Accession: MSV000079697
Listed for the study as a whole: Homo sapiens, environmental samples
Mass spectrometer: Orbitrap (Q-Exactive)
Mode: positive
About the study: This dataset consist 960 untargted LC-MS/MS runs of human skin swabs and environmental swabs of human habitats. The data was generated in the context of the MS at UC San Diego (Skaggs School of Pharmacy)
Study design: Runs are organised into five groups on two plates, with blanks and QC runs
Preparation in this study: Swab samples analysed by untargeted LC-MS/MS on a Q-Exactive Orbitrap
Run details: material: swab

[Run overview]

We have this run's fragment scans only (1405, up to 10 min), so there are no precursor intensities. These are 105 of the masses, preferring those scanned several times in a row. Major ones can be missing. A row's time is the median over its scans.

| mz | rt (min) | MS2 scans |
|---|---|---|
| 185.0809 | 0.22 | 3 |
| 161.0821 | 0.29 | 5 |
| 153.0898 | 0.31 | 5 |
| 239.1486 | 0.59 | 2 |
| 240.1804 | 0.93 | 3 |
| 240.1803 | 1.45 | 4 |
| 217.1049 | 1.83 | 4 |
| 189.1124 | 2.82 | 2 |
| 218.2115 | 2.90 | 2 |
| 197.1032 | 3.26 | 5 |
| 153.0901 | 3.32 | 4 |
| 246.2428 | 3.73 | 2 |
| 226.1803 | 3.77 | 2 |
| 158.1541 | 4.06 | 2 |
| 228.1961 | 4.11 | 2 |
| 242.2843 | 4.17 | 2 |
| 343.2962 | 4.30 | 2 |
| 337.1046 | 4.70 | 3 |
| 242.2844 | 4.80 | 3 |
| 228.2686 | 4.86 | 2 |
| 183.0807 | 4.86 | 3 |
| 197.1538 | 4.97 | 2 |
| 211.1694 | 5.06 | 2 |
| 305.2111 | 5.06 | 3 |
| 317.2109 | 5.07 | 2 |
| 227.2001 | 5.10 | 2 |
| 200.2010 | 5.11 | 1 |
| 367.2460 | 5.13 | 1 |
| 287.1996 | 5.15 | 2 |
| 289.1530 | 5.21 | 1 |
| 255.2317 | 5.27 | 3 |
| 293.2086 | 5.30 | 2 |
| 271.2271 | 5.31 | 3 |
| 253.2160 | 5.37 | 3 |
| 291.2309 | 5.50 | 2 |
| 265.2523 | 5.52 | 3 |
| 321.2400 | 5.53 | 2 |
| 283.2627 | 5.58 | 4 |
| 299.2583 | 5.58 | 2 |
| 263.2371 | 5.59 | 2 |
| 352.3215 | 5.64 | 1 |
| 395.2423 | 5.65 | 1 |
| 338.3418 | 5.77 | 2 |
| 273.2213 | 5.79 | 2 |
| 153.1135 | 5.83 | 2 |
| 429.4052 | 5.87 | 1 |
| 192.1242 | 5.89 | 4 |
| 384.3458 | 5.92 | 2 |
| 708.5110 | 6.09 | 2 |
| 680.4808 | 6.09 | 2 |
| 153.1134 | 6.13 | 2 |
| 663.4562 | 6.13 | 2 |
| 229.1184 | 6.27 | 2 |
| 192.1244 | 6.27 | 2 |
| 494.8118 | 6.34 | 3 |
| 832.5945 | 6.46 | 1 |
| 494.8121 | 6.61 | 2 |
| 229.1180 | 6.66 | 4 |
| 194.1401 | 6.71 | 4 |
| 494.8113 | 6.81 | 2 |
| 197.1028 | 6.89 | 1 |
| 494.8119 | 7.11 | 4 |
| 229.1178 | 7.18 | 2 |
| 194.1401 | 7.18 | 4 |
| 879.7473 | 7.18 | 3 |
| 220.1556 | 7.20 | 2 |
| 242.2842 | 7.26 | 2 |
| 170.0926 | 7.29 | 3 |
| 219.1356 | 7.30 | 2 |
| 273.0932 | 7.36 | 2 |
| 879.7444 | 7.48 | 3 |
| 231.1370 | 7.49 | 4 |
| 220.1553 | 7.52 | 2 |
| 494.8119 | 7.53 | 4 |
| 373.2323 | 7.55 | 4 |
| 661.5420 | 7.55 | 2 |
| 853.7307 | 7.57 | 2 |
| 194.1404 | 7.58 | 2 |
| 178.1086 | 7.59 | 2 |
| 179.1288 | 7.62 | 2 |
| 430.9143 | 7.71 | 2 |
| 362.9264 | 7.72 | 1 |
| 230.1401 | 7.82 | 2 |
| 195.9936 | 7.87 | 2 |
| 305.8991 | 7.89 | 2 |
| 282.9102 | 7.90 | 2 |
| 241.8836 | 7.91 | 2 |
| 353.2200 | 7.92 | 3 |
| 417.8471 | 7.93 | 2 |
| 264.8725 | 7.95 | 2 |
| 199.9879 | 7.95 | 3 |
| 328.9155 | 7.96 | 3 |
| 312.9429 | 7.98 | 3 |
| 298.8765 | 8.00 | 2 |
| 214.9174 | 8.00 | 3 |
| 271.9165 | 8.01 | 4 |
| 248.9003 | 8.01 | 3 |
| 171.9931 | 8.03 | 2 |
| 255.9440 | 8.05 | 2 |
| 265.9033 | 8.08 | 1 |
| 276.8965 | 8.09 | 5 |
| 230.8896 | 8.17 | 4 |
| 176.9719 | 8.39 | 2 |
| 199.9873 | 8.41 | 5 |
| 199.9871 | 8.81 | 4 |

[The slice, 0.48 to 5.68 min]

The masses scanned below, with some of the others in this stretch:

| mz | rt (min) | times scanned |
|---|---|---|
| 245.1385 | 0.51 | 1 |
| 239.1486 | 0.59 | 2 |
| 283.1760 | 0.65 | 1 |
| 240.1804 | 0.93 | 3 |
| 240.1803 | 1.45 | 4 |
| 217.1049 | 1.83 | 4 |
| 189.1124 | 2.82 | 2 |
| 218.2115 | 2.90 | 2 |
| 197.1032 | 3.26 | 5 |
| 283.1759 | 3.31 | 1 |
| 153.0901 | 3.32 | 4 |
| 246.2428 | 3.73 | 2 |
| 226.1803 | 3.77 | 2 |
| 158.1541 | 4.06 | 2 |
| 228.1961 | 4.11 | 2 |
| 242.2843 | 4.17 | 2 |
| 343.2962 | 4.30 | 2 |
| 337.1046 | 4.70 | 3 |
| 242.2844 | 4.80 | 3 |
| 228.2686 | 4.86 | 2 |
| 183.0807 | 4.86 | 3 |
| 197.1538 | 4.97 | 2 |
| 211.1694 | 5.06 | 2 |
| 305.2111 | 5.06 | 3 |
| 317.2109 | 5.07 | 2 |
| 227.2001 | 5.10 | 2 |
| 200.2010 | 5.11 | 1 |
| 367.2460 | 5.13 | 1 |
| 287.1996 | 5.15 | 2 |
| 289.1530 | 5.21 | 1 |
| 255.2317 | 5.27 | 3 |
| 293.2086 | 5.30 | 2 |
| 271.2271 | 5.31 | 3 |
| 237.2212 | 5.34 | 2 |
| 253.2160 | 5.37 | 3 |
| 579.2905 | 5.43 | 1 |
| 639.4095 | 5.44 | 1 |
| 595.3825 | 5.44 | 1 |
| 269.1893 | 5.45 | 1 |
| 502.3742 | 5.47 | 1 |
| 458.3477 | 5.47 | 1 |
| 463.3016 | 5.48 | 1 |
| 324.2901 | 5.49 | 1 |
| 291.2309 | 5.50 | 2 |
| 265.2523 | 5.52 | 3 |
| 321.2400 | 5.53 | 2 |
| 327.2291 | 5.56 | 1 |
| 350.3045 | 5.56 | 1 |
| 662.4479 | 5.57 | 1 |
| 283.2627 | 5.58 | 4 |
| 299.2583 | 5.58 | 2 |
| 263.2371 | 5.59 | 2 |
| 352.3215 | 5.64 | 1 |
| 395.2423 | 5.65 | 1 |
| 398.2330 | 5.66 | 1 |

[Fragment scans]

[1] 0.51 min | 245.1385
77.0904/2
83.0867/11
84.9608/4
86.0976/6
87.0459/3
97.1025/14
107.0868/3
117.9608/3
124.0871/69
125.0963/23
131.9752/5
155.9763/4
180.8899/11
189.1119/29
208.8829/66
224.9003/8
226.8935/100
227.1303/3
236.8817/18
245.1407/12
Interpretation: Best ion formula, uncertain: C12H21O5+. Another ion of the same compound would help confirm this. Much of the strong signal is not assigned to this ion.

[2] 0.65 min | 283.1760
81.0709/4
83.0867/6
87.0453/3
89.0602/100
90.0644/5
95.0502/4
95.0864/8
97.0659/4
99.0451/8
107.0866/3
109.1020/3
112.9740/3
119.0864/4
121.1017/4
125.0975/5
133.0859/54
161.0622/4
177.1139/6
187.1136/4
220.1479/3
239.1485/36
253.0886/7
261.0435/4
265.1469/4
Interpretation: [M+H]+ of C12H26O7, probably Hexaethylene glycol, OCCOCCOCCOCCOCCOCCO. Class: Organooxygen compounds.
Chance of each structure for C12H26O7 [M+H]+: Hexaethylene glycol, OCCOCCOCCOCCOCCOCCO 0.89; something else 0.11
Annotated peaks: 133.0859 = C6H13O3+ (piece *CCOCCOCCO); 99.0451 = C5H7O2+; 95.0864 = C7H11+; 89.0602 = C4H9O2+ (piece *CCOCCO); 83.0867 = C6H11+

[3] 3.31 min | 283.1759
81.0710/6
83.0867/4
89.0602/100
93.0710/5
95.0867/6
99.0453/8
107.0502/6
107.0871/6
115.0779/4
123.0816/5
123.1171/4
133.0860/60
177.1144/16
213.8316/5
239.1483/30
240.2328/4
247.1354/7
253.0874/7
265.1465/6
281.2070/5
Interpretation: [M+H]+ of C12H26O7, probably Hexaethylene glycol, OCCOCCOCCOCCOCCOCCO. Class: Organooxygen compounds.
Chance of each structure for C12H26O7 [M+H]+: Hexaethylene glycol, OCCOCCOCCOCCOCCOCCO 0.89; something else 0.11
Annotated peaks: 133.0860 = C6H13O3+ (piece *CCOCCOCCO); 123.1171 = C9H15+; 123.0816 = C8H11O+; 107.0502 = C7H7O+; 99.0453 = C5H7O2+; 95.0867 = C7H11+; 93.0710 = C7H9+; 89.0602 = C4H9O2+ (piece *CCOCCO); 83.0867 = C6H11+; 81.0710 = C6H9+

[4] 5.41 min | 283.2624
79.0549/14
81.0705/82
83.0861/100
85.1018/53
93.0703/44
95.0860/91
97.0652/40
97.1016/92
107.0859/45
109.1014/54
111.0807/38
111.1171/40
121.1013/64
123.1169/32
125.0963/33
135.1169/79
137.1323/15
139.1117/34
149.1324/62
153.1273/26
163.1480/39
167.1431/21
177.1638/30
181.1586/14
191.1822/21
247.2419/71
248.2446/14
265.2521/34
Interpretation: C18H35O2+; most likely C18H34O2 as [M+H]+. No structure assigned. Class: Fatty Acyls.
Annotated peaks: 247.2419 = C18H31+ (2 H2O lost); 181.1586 = C12H21O+ (C6H14O lost); 167.1431 = C11H19O+ (C7H16O lost); 153.1273 = C10H17O+ (C8H18O lost); 149.1324 = C11H17+; 139.1117 = C9H15O+ (C9H20O lost); 137.1323 = C10H17+ (C8H18O2 lost); 135.1169 = C10H15+; 125.0963 = C8H13O+ (C10H22O lost); 123.1169 = C9H15+ (C9H20O2 lost); 121.1013 = C9H13+; 111.1171 = C8H15+ (C10H20O2 lost); 111.0807 = C7H11O+ (C11H24O lost); 109.1014 = C8H13+ (C10H22O2 lost); 107.0859 = C8H11+; 97.1016 = C7H13+ (C11H22O2 lost); 97.0652 = C6H9O+ (C12H26O lost); 95.0860 = C7H11+ (C11H24O2 lost); 93.0703 = C7H9+; 85.1018 = C6H13+ (C12H22O2 lost); 83.0861 = C6H11+; 81.0705 = C6H9+; 79.0549 = C6H7+

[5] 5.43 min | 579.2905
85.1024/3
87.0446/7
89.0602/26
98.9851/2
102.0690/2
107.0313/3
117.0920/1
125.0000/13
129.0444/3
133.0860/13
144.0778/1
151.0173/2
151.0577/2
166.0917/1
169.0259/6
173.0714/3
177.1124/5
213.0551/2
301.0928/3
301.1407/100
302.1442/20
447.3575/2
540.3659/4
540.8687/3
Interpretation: Best ion formula, uncertain: C32H44NaO8+. A better scan would help confirm this.

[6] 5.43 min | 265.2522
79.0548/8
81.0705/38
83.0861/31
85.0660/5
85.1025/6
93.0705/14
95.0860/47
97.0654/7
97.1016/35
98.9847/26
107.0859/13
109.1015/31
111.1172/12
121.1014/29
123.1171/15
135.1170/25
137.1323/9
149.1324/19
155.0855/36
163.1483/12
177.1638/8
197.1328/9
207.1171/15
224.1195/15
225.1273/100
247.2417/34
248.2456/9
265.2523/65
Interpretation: Appears at about the same time as scan 4, and together they fit one molecule, C18H34O2, as [M+H]+ there and [M+H-H2O]+ here. So this ion is probably C18H33O+.
Annotated peaks: 265.2523 = precursor; 177.1638 = C13H21+ (C5H12O lost); 163.1483 = C12H19+ (C6H14O lost); 149.1324 = C11H17+ (C7H16O lost); 137.1323 = C10H17+ (C8H16O lost); 135.1170 = C10H15+ (C8H18O lost); 123.1171 = C9H15+ (C9H18O lost); 121.1014 = C9H13+ (C9H20O lost); 111.1172 = C8H15+ (C10H18O lost); 109.1015 = C8H13+ (C10H20O lost); 107.0859 = C8H11+ (C10H22O lost); 97.1016 = C7H13+ (C11H20O lost); 97.0654 = C6H9O+ (C12H24 lost); 95.0860 = C7H11+ (C11H22O lost); 93.0705 = C7H9+ (C11H24O lost); 85.0660 = C5H9O+ (C13H24 lost); 83.0861 = C6H11+ (C12H22O lost); 81.0705 = C6H9+ (C12H24O lost); 79.0548 = C6H7+ (C12H26O lost)

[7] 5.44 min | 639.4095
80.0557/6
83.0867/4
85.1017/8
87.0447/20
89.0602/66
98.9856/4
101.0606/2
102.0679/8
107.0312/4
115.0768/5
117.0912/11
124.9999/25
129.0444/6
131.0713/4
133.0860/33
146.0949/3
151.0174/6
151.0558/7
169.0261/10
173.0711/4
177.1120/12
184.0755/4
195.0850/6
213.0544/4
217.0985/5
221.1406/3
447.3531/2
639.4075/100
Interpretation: C33H60NaO10+; most likely C33H60O10 as [M+Na]+. No structure assigned. A better scan would help confirm this.
Chance of each structure for C33H60O10 [M+Na]+: Nonoxynol-9, CCCCCCCCCc1ccc(OCCOCCOCCOCCOCCOCCOCCOCCOCCO)cc1 0.29; CCCCCCC(C)(C)c1ccc(OCCOCCOCCOCCOCCOCCOCCOCCOCCO)cc1 0.12; CCC(C)(C)CC(C)(C)c1ccc(OCCOCCOCCOCCOCCOCCOCCOCCOCCO)cc1 (in silico) 0.03; something else 0.56
Annotated peaks: 639.4075 = precursor; 213.0544 = C13H9O3+; 177.1120 = C8H17O4+; 133.0860 = C6H13O3+; 131.0713 = C6H11O3+; 117.0912 = C6H13O2+; 89.0602 = C4H9O2+; 87.0447 = C4H7O2+; 85.1017 = C6H13+; 83.0867 = C6H11+

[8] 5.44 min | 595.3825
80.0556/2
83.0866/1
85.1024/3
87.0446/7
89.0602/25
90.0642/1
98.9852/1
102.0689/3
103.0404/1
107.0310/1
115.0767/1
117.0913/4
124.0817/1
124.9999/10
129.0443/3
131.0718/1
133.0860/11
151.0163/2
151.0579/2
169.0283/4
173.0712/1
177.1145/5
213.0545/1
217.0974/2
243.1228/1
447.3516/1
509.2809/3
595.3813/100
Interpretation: Tentatively CCCCCCCCCc1ccc(OCCOCCOCCOCCOCCOCCOCCOCCO)cc1 or a related isomer (C31H56O9, [M+Na]+). Another ion of the same compound would help confirm this.
Annotated peaks: 595.3813 = precursor; 213.0545 = C13H9O3+; 117.0913 = C6H13O2+; 87.0446 = C4H7O2+; 85.1024 = C6H13+

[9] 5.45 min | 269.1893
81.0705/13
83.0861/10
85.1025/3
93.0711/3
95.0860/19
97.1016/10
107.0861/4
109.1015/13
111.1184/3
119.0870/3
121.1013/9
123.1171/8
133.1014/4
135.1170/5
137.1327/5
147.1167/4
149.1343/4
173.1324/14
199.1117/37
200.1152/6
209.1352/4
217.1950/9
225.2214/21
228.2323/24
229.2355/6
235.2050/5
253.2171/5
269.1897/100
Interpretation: Best ion formula, uncertain: C19H25O+. A better scan would help confirm this.
Annotated peaks: 269.1897 = precursor; 199.1117 = C14H15O+ (C5H10 lost); 173.1324 = C13H17+ (C6H8O lost); 147.1167 = C11H15+ (C8H10O lost); 137.1327 = C10H17+ (C9H8O lost); 135.1170 = C10H15+ (C9H10O lost); 133.1014 = C10H13+ (C9H12O lost); 123.1171 = C9H15+ (C10H10O lost); 121.1013 = C9H13+ (C10H12O lost); 109.1015 = C8H13+ (C11H12O lost); 107.0861 = C8H11+ (C11H14O lost); 97.1016 = C7H13+ (C12H12O lost); 95.0860 = C7H11+ (C12H14O lost); 93.0711 = C7H9+ (C12H16O lost); 83.0861 = C6H11+ (C13H14O lost); 81.0705 = C6H9+ (C13H16O lost)

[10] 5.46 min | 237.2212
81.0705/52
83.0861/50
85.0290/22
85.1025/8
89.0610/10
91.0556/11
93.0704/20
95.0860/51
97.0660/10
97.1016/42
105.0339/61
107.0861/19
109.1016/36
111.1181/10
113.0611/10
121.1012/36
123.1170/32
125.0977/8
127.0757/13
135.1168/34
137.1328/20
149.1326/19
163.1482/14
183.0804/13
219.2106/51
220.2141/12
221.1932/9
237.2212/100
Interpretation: Composition C16H29O+; not identified further.
Annotated peaks: 237.2212 = precursor; 219.2106 = C16H27+ (H2O lost); 163.1482 = C12H19+ (C4H10O lost); 149.1326 = C11H17+ (C5H12O lost); 137.1328 = C10H17+ (C6H12O lost); 135.1168 = C10H15+ (C6H14O lost); 123.1170 = C9H15+ (C7H14O lost); 121.1012 = C9H13+ (C7H16O lost); 111.1181 = C8H15+ (C8H14O lost); 109.1016 = C8H13+ (C8H16O lost); 107.0861 = C8H11+ (C8H18O lost); 97.1016 = C7H13+ (C9H16O lost); 97.0660 = C6H9O+ (C10H20 lost); 95.0860 = C7H11+ (C9H18O lost); 93.0704 = C7H9+ (C9H20O lost); 83.0861 = C6H11+ (C10H18O lost); 81.0705 = C6H9+ (C10H20O lost)

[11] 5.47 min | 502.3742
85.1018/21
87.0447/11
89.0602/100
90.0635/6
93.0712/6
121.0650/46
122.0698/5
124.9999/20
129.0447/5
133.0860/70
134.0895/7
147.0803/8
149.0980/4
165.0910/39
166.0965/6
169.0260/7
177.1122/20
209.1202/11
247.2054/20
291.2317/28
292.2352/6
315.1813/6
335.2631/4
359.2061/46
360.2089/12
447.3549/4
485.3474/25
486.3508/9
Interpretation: C27H52NO7+; most likely C27H48O7 as [M+NH4]+. No structure assigned. Class: Benzene and substituted derivatives.
Chance of each structure for C27H48O7 [M+NH4]+: CCCCCCC(C)(C)c1ccc(OCCOCCOCCOCCOCCOCCO)cc1 0.21; CCCCCCCCCc1ccc(OCCOCCOCCOCCOCCOCCO)cc1 0.14; something else 0.65
Annotated peaks: 485.3474 = C27H49O7+ (NH3 lost); 315.1813 = C16H27O6+ (C11H25NO lost); 209.1202 = C15H15N+•; 165.0910 = C10H13O2+; 147.0803 = C10H11O+; 121.0650 = C8H9O+; 93.0712 = C7H9+; 87.0447 = C4H7O2+; 85.1018 = C6H13+

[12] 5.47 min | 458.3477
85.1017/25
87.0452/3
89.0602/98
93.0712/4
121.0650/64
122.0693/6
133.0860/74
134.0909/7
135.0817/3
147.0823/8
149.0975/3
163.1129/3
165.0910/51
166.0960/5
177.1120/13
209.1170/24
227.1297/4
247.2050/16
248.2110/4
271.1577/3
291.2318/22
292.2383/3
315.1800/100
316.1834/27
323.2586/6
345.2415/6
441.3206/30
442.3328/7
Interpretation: Composition C25H48NO6+; not identified further. Class: Benzene and substituted derivatives.
Annotated peaks: 323.2586 = C20H35O3+ (C5H13NO3 lost); 209.1170 = C12H17O3+; 165.0910 = C10H13O2+; 121.0650 = C8H9O+; 85.1017 = C6H13+

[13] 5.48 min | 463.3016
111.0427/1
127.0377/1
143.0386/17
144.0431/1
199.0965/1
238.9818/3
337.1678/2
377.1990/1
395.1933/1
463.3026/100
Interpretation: Composition C25H44NaO6+; not identified further. Another ion of the same compound would help confirm this.

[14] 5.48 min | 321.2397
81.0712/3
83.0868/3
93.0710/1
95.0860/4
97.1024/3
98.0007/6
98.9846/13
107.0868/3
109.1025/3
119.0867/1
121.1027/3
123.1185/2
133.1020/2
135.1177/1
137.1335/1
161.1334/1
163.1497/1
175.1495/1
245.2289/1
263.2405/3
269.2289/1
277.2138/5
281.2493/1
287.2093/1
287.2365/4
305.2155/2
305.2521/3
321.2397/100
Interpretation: Best ion formula, uncertain: C18H34NaO3+. A better scan would help confirm this.

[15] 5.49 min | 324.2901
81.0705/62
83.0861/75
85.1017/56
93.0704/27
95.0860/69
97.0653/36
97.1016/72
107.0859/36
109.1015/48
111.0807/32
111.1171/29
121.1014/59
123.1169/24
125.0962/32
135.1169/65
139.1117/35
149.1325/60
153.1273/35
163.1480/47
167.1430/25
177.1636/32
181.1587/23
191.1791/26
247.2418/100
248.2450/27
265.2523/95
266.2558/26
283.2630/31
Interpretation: Best ion formula, uncertain: C20H38NO2+.
Annotated peaks: 191.1791 = C14H23+ (C6H15NO2 lost); 181.1587 = C12H21O+ (C8H17NO lost); 177.1636 = C13H21+ (C7H17NO2 lost); 167.1430 = C11H19O+ (C9H19NO lost); 163.1480 = C12H19+ (C8H19NO2 lost); 153.1273 = C10H17O+ (C10H21NO lost); 149.1325 = C11H17+ (C9H21NO2 lost); 139.1117 = C9H15O+ (C11H23NO lost); 135.1169 = C10H15+ (C10H23NO2 lost); 125.0962 = C8H13O+ (C12H25NO lost); 123.1169 = C9H15+; 121.1014 = C9H13+; 111.1171 = C8H15+; 111.0807 = C7H11O+; 109.1015 = C8H13+; 107.0859 = C8H11+; 97.1016 = C7H13+; 97.0653 = C6H9O+; 95.0860 = C7H11+; 93.0704 = C7H9+; 85.1017 = C6H13+; 83.0861 = C6H11+; 81.0705 = C6H9+

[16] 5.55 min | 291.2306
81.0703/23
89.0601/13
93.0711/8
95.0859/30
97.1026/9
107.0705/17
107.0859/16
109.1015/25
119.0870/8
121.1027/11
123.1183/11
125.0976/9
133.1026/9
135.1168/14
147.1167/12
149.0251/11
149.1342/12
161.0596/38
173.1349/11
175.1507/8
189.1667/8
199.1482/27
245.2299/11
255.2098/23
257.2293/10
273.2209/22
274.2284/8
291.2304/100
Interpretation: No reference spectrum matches. No confident formula. Losses from the precursor: H2O to 273.2209, 2 H2O to 255.2098. Low-mass fragments fit 147.1167 C11H15+, 135.1168 C10H15+, 109.1015 C8H13+, 107.0859 C8H11+, 95.0859 C7H11+, 89.0601 C4H9O2+, 81.0703 C6H9+.

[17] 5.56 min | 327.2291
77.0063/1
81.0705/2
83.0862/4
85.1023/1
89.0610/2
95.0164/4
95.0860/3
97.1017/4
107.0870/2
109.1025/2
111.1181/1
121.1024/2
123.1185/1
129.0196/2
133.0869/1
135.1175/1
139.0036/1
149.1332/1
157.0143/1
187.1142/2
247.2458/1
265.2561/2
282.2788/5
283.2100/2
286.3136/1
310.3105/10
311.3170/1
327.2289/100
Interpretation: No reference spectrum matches. No confident formula. Low-mass fragments fit 149.1332 C11H17+, 135.1175 C10H15+, 133.0869 C6H13O3+, 97.1017 C7H13+, 95.0860 C7H11+, 83.0862 C6H11+, 81.0705 C6H9+.

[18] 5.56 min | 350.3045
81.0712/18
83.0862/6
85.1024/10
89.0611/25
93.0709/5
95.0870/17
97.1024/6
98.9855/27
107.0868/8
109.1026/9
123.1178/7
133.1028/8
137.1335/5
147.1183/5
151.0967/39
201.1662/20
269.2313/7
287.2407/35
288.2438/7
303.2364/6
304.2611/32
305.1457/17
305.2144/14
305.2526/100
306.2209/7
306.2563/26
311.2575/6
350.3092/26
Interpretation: C22H40NO2+; most likely C22H36O2 as [M+NH4]+. No structure assigned. Much of the strong signal is not assigned to this ion.

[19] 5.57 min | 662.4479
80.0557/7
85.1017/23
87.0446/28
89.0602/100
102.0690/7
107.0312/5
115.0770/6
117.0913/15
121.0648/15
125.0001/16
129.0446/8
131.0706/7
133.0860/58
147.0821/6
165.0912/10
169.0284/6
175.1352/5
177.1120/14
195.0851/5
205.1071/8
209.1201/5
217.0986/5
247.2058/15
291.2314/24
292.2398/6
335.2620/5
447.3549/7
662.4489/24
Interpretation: [M+NH4]+ of C34H60O11; best candidate, uncertain: CCCCCCCCCc1ccc(OCCOCCOCCOCCOCCOCCOCCOCCOCCC(=O)O)cc1.
Chance of each structure for C34H60O11 [M+NH4]+: CCCCCCCCCc1ccc(OCCOCCOCCOCCOCCOCCOCCOCCOCCC(=O)O)cc1 0.54; CCCCCCCCCc1ccc(OCCOCCOCCOCCOCCOCCOCCOCCOCC(=O)OC)cc1 0.05; CCCCCCCCc1ccc(OCCOCCOCCOCCOCCOCCOCCOCCOCCOCC=O)cc1 0.03; something else 0.38
Annotated peaks: 662.4489 = precursor; 247.2058 = C17H27O+; 205.1071 = C9H17O5+; 177.1120 = C8H17O4+; 165.0912 = C10H13O2+; 133.0860 = C6H13O3+; 131.0706 = C6H11O3+; 121.0648 = C8H9O+; 117.0913 = C6H13O2+; 89.0602 = C4H9O2+; 87.0446 = C4H7O2+; 85.1017 = C6H13+

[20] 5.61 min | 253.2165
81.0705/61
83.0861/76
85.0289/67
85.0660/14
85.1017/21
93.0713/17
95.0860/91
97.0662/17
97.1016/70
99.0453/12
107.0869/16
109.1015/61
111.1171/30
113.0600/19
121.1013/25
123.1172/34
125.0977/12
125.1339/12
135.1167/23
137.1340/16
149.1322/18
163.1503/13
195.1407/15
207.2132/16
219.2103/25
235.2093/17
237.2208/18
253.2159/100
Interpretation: Composition C16H29O2+; not identified further. Class: Fatty Acyls.
Annotated peaks: 253.2159 = precursor; 149.1322 = C11H17+ (C5H12O2 lost); 135.1167 = C10H15+ (C6H14O2 lost); 125.1339 = C9H17+ (C7H12O2 lost); 123.1172 = C9H15+ (C7H14O2 lost); 121.1013 = C9H13+ (C7H16O2 lost); 113.0600 = C6H9O2+ (C10H20 lost); 111.1171 = C8H15+ (C8H14O2 lost); 109.1015 = C8H13+ (C8H16O2 lost); 99.0453 = C5H7O2+ (C11H22 lost); 97.1016 = C7H13+ (C9H16O2 lost); 95.0860 = C7H11+ (C9H18O2 lost); 85.1017 = C6H13+ (C10H16O2 lost); 85.0660 = C5H9O+ (C11H20O lost); 85.0289 = C4H5O2+ (C12H24 lost); 83.0861 = C6H11+ (C10H18O2 lost); 81.0705 = C6H9+ (C10H20O2 lost)

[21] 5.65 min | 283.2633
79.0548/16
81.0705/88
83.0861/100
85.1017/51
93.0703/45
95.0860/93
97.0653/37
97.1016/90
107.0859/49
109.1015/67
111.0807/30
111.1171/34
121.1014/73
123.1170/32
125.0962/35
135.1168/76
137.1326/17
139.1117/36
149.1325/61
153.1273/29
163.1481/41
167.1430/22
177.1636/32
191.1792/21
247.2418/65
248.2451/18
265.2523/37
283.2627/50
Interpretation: Composition C18H35O2+; not identified further. Class: Fatty Acyls.
Annotated peaks: 283.2627 = precursor; 167.1430 = C11H19O+ (C7H16O lost); 153.1273 = C10H17O+ (C8H18O lost); 149.1325 = C11H17+; 139.1117 = C9H15O+ (C9H20O lost); 137.1326 = C10H17+ (C8H18O2 lost); 135.1168 = C10H15+; 125.0962 = C8H13O+ (C10H22O lost); 123.1170 = C9H15+ (C9H20O2 lost); 121.1014 = C9H13+; 111.1171 = C8H15+ (C10H20O2 lost); 111.0807 = C7H11O+ (C11H24O lost); 109.1015 = C8H13+ (C10H22O2 lost); 107.0859 = C8H11+; 97.1016 = C7H13+ (C11H22O2 lost); 97.0653 = C6H9O+ (C12H26O lost); 95.0860 = C7H11+ (C11H24O2 lost); 93.0703 = C7H9+; 85.1017 = C6H13+ (C12H22O2 lost); 83.0861 = C6H11+; 81.0705 = C6H9+; 79.0548 = C6H7+

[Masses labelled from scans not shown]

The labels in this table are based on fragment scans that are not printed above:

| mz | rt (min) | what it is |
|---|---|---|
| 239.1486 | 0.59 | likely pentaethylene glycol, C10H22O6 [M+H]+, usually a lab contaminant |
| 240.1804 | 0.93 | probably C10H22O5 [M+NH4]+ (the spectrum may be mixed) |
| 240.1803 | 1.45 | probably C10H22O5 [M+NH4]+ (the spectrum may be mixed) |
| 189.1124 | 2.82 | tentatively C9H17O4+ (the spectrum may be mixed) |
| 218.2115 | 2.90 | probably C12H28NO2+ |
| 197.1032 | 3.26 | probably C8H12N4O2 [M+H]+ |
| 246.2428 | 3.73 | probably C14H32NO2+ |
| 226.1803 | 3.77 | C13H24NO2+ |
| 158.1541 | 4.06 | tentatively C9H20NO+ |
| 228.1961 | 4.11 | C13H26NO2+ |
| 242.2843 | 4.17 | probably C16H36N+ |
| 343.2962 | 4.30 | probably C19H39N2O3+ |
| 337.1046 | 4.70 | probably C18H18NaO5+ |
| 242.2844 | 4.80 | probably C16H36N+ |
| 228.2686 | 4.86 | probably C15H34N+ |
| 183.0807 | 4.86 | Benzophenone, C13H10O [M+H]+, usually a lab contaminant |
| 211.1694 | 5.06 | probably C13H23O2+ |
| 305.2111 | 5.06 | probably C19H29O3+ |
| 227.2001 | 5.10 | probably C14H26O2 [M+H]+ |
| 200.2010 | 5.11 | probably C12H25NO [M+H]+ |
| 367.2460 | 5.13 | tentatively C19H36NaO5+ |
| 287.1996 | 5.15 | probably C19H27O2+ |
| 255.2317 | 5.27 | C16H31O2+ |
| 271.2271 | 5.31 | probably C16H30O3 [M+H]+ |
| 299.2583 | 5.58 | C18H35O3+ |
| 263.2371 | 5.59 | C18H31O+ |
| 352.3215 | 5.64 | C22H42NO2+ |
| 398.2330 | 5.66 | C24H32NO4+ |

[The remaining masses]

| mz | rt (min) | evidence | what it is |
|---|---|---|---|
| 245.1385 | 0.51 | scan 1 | tentatively C12H21O5+ (the spectrum may be mixed) |
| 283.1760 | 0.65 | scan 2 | likely Hexaethylene glycol, C12H26O7 [M+H]+, usually a lab contaminant |
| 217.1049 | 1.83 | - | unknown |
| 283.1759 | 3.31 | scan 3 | likely Hexaethylene glycol, C12H26O7 [M+H]+, usually a lab contaminant |
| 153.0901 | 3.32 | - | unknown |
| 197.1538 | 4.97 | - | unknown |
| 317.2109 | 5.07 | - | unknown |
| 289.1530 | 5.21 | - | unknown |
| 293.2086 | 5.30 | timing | probably [M+Na]+ of the molecule that gives 271.2271 (C16H30O3) |
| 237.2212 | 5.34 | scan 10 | C16H29O+ |
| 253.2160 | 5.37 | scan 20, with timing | probably [M+H-H2O]+ of the molecule that gives 271.2271 (C16H30O3) |
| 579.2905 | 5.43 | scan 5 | tentatively C32H44NaO8+ |
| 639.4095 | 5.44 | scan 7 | probably C33H60O10 [M+Na]+ |
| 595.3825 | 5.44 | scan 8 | tentatively CCCCCCCCCc1ccc(OCCOCCOCCOCCOCCOCCOCCOCCO)cc1 or an isomer, C31H56O9 [M+Na]+, usually a lab contaminant |
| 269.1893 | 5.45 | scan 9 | tentatively C19H25O+ |
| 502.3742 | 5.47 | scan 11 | probably C27H48O7 [M+NH4]+ |
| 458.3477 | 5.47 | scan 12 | C25H48NO6+ |
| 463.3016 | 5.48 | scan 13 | probably C25H44NaO6+ |
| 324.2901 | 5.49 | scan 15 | tentatively C20H38NO2+ |
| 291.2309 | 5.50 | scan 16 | unknown |
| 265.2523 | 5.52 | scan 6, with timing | probably [M+H-H2O]+ of the molecule that gives 283.2627 (C18H34O2) |
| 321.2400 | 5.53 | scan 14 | tentatively C18H34NaO3+ |
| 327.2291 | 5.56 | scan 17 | unknown |
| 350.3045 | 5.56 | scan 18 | probably C22H36O2 [M+NH4]+ (the spectrum may be mixed) |
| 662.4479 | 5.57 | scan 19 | tentatively CCCCCCCCCc1ccc(OCCOCCOCCOCCOCCOCCOCCOCCOCCC(=O)O)cc1, C34H60O11 [M+NH4]+, usually a lab contaminant |
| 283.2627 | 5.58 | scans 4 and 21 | probably C18H34O2 [M+H]+ |
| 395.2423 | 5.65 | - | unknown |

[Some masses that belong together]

- At 5.31 min, 3 masses probably come from one molecule, C16H30O3: 271.2271 [M+H]+, 293.2086 [M+Na]+ and 253.2160 [M+H-H2O]+.
- At 5.58 min, 2 masses probably come from one molecule, C18H34O2: 283.2627 [M+H]+ and 265.2523 [M+H-H2O]+.